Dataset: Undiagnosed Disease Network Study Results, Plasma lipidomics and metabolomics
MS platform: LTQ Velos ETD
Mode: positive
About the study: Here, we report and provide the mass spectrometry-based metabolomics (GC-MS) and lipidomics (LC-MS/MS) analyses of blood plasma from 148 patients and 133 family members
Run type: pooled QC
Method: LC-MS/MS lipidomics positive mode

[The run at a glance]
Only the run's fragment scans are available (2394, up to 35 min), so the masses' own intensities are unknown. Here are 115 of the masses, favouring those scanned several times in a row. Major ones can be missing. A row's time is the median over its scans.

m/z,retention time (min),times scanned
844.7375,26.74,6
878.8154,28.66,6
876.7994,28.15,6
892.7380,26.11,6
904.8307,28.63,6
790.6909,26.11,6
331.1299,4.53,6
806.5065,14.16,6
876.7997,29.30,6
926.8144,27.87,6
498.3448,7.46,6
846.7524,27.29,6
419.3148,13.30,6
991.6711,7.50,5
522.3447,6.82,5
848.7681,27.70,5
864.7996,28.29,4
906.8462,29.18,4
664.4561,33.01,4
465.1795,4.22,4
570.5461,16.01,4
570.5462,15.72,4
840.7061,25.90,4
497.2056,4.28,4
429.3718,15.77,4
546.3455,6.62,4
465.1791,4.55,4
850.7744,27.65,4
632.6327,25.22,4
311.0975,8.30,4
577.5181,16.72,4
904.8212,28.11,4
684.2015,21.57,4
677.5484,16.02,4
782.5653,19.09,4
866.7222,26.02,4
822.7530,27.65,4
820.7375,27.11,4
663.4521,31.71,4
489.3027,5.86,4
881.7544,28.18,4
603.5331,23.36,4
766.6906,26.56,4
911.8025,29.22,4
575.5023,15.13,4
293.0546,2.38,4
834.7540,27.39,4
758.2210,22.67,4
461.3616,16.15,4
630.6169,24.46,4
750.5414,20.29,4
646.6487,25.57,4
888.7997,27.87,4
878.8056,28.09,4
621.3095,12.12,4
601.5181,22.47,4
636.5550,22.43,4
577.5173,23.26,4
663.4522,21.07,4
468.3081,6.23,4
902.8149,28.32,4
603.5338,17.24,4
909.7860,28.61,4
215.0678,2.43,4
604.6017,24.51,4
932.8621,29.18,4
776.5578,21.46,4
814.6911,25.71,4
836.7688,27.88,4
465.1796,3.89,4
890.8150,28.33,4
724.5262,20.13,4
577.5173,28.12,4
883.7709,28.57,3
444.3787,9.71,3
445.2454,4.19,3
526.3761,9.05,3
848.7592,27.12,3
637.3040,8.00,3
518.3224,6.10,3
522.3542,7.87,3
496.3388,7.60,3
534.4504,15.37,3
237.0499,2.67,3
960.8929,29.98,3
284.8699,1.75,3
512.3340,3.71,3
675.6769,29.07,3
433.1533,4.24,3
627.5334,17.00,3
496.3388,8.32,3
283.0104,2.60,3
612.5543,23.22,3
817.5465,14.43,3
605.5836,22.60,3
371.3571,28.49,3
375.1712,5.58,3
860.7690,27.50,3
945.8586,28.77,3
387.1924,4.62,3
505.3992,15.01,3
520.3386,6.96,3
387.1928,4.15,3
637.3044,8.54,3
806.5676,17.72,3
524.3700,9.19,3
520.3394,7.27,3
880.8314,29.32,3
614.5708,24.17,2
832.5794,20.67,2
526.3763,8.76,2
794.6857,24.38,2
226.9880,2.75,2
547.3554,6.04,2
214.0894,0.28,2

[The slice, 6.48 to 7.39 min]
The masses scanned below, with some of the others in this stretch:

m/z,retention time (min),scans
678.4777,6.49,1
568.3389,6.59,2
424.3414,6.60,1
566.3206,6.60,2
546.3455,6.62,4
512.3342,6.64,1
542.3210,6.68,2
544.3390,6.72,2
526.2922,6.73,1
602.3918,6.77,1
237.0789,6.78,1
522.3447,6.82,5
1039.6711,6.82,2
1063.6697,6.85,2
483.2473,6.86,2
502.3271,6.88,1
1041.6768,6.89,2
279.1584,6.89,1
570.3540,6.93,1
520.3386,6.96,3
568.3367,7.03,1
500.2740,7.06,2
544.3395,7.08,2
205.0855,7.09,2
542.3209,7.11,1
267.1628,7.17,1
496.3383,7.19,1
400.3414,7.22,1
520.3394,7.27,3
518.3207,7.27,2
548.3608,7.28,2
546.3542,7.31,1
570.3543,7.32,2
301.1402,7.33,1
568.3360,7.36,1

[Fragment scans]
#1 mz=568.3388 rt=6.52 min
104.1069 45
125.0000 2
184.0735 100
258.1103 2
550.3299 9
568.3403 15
LPC 22:6, C30H50NO7P, [M+H]+; lysophosphatidylcholine by its class-specific fragments.

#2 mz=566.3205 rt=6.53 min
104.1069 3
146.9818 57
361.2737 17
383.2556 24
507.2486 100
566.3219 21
Losses from the precursor: C3H9N to 507.2486. Assigned ions: 507.2486 C25H41NaO7P+, 146.9818 C2H5NaO4P+. Likely the lipid LPC 20:4 (C28H50NO7P, [M+Na]+).

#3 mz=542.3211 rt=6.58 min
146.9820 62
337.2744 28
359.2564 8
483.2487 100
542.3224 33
Assigned product ions: 483.2487 C23H41NaO7P+, 146.9820 C2H5NaO4P+. Likely formula C26H50NO7P ([M+Na]+, ion C26H50NNaO7P+). Class: Glycerophospholipids.

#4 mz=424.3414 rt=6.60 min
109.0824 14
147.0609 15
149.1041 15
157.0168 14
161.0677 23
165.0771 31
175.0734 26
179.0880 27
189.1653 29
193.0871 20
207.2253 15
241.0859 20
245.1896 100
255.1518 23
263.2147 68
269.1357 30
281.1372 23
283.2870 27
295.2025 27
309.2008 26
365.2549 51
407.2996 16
Tentative composition C25H46NO4+. A better scan would help confirm this.

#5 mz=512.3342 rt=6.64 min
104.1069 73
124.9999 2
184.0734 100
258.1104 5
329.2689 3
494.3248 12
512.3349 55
Losses from the precursor: H2O to 494.3248. Fragment formulas: 494.3248 C24H49NO7P+, 258.1104 C8H21NO6P+, 184.0734 C5H15NO4P+, 104.1069 C5H14NO+. A weak lead: LPC 16:0;O, C24H50NO8P, [M+H]+.

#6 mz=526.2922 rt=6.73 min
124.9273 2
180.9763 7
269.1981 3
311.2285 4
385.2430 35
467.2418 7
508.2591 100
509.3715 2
[M+H]+ of C30H35N7O2; a weak lead is Almonertinib, C=CC(=O)Nc1cc(Nc2nccc(-c3cn(C4CC4)c4ccccc34)n2)c(OC)cc1N(C)CCN(C)C or something close to it. A better scan would help confirm this.
Possible structures for C30H35N7O2 [M+H]+ (probability): Almonertinib, C=CC(=O)Nc1cc(Nc2nccc(-c3cn(C4CC4)c4ccccc34)n2)c(OC)cc1N(C)CCN(C)C: 0.18; something else: 0.82

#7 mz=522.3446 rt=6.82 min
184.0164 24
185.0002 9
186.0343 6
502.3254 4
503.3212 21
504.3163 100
Tentative composition C26H51NO7P+. What was isolated is the M+2 isotope of that ion.

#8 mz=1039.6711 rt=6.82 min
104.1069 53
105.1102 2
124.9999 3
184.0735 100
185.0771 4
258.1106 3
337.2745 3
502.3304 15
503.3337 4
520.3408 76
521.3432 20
Peaks explained: 184.0735 C5H15NO4P+, 104.1069 C5H14NO+. Tentative composition C52H101N2O14P2+. Class: Glycerophospholipids.

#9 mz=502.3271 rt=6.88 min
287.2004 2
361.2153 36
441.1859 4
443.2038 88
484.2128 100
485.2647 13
Tentative composition C26H49NO6P+. A better scan would help confirm this.

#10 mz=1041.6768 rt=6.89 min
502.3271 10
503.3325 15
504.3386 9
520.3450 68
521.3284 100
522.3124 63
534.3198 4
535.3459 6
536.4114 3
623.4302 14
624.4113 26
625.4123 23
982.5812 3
Tentative composition C52H101N2O14P2+. What was isolated is the M+2 isotope of that ion.

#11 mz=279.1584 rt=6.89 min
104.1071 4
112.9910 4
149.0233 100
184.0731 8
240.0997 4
Likely formula C16H22O4 ([M+H]+, ion C16H23O4+). Class: Benzene and substituted derivatives. A better scan would help confirm this.
Possible structures for C16H22O4 [M+H]+ (probability): Dibutyl phthalate, CCCCOC(=O)c1ccccc1C(=O)OCCCC: 0.23; Diisobutyl phthalate, CC(C)COC(=O)c1ccccc1C(=O)OCC(C)C: 0.06; Octyl hydrogen phthalate, CCCCCCCCOC(=O)c1ccccc1C(=O)O: 0.06; something else: 0.65

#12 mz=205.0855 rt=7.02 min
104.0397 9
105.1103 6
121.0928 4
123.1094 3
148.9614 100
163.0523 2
Tentative composition C12H13O3+. A better scan would help confirm this. Much of the strong signal is not assigned to this ion.

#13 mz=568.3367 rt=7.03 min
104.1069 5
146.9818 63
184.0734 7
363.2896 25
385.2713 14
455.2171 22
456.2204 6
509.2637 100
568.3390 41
Losses from the precursor: C3H9N to 509.2637. Likely the lipid LPC 20:3 (C28H52NO7P, [M+Na]+). A better scan would help confirm this.

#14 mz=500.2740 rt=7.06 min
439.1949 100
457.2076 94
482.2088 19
Ion formula C23H44NNaO7P+; adduct and structure open. A better scan would help confirm this. Much of the strong signal is not assigned to this ion.

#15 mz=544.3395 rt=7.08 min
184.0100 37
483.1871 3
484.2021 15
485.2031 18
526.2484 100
Ion formula C28H51NO7P+; adduct and structure open. A better scan would help confirm this. Much of the strong signal is not assigned to this ion.

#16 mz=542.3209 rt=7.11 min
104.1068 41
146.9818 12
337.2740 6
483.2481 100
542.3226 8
Losses from the precursor: C3H9N to 483.2481. Assigned product ions: 483.2481 C23H41NaO7P+, 337.2740 C21H37O3+, 146.9818 C2H5NaO4P+, 104.1068 C5H14NO+. Likely formula C26H50NO7P ([M+Na]+, ion C26H50NNaO7P+). Class: Glycerophospholipids.

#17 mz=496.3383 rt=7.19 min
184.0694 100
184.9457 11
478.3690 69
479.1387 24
Tentative composition C24H51NO7P+. Much of the strong signal is not assigned to this ion.

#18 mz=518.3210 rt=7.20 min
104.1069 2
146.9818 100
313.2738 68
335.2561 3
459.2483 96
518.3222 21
Losses from the precursor: C3H9N to 459.2483. Assigned ions: 459.2483 C21H41NaO7P+, 313.2738 C19H37O3+, 146.9818 C2H5NaO4P+. A weak lead: LPC 16:0, C24H50NO7P, [M+Na]+.

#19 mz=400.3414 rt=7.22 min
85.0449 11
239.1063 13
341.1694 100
Ion formula C23H46NO4+; adduct and structure open. Much of the strong signal is not assigned to this ion.

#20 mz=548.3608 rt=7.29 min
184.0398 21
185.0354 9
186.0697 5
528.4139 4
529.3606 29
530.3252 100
A weak lead: LPC 20:3, C28H52NO7P, [M+H]+. What was isolated is the M+2 isotope of that ion.

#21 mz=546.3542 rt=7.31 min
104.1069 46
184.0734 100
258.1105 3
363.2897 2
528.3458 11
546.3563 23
Assigned ions: 528.3458 C28H51NO6P+, 184.0734 C5H15NO4P+, 104.1069 C5H14NO+. [M+H]+ of LPC 20:3, C28H52NO7P (rule-based lipid annotation).

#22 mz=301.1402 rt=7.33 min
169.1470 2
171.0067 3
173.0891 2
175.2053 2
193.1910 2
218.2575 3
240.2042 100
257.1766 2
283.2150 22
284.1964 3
Ion formula C16H22NaO4+; adduct and structure open. This ion alone may not settle the call.

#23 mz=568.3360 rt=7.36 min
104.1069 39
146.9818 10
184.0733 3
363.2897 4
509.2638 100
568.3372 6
Comes out with scan 21, and the two masses fit one molecule, C28H52NO7P, as [M+H]+ there and [M+Na]+ here. The ion is then C28H52NNaO7P+.

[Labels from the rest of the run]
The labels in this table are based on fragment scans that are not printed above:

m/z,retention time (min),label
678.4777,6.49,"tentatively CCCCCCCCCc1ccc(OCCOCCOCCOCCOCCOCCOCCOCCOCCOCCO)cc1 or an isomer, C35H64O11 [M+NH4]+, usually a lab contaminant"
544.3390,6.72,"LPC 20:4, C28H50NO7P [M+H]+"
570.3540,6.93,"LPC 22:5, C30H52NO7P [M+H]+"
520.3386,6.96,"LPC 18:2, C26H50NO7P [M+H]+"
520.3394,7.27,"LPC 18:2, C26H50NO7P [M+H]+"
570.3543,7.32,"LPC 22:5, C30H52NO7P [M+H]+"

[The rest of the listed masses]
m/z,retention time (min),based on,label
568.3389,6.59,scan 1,"LPC 22:6, C30H50NO7P [M+H]+"
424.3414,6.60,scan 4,tentatively C25H46NO4+
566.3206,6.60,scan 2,"likely LPC 20:4, C28H50NO7P [M+Na]+"
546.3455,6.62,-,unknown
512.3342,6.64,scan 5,"tentatively LPC 16:0;O, C24H50NO8P [M+H]+"
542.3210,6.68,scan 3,probably C26H50NO7P [M+Na]+
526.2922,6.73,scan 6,"tentatively Almonertinib or an isomer, C30H35N7O2 [M+H]+"
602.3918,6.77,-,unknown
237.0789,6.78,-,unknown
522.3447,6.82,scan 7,perhaps an isotope peak of C26H51NO7P+
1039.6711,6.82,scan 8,tentatively C52H101N2O14P2+
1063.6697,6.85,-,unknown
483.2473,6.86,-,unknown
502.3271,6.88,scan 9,tentatively C26H49NO6P+
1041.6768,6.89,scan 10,perhaps an isotope peak of C52H101N2O14P2+
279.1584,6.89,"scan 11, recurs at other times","probably C16H22O4 [M+H]+ (perhaps background, or a peak's tail)"
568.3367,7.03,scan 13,"likely LPC 20:3, C28H52NO7P [M+Na]+"
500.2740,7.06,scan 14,probably C23H44NNaO7P+ (the spectrum may be mixed)
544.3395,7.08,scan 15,probably C28H51NO7P+ (the spectrum may be mixed)
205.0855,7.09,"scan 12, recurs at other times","tentatively C12H13O3+ (the spectrum may be mixed) (perhaps background, or a peak's tail)"
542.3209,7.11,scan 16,probably C26H50NO7P [M+Na]+
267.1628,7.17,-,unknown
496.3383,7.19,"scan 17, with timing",probably [M+H]+ of the molecule that gives 518.3207 (tentatively LPC 16:0)
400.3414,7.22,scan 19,probably C23H46NO4+ (the spectrum may be mixed)
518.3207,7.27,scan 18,"tentatively LPC 16:0, C24H50NO7P [M+Na]+"
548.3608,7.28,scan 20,perhaps an isotope peak of C28H53NO7P+
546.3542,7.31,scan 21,"LPC 20:3, C28H52NO7P [M+H]+"
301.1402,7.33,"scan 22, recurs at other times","probably C16H22NaO4+ (perhaps background, or a peak's tail)"
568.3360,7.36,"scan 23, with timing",probably [M+Na]+ of the molecule that gives 546.3542 (LPC 20:3)

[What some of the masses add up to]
- At 7.27 min, 2 masses probably come from one molecule, tentatively LPC 16:0 (C24H50NO7P): 518.3207 [M+Na]+ and 496.3383 [M+H]+.
- At 7.31 min, 2 masses probably come from one molecule, LPC 20:3 (C28H52NO7P): 546.3542 [M+H]+ and 568.3360 [M+Na]+.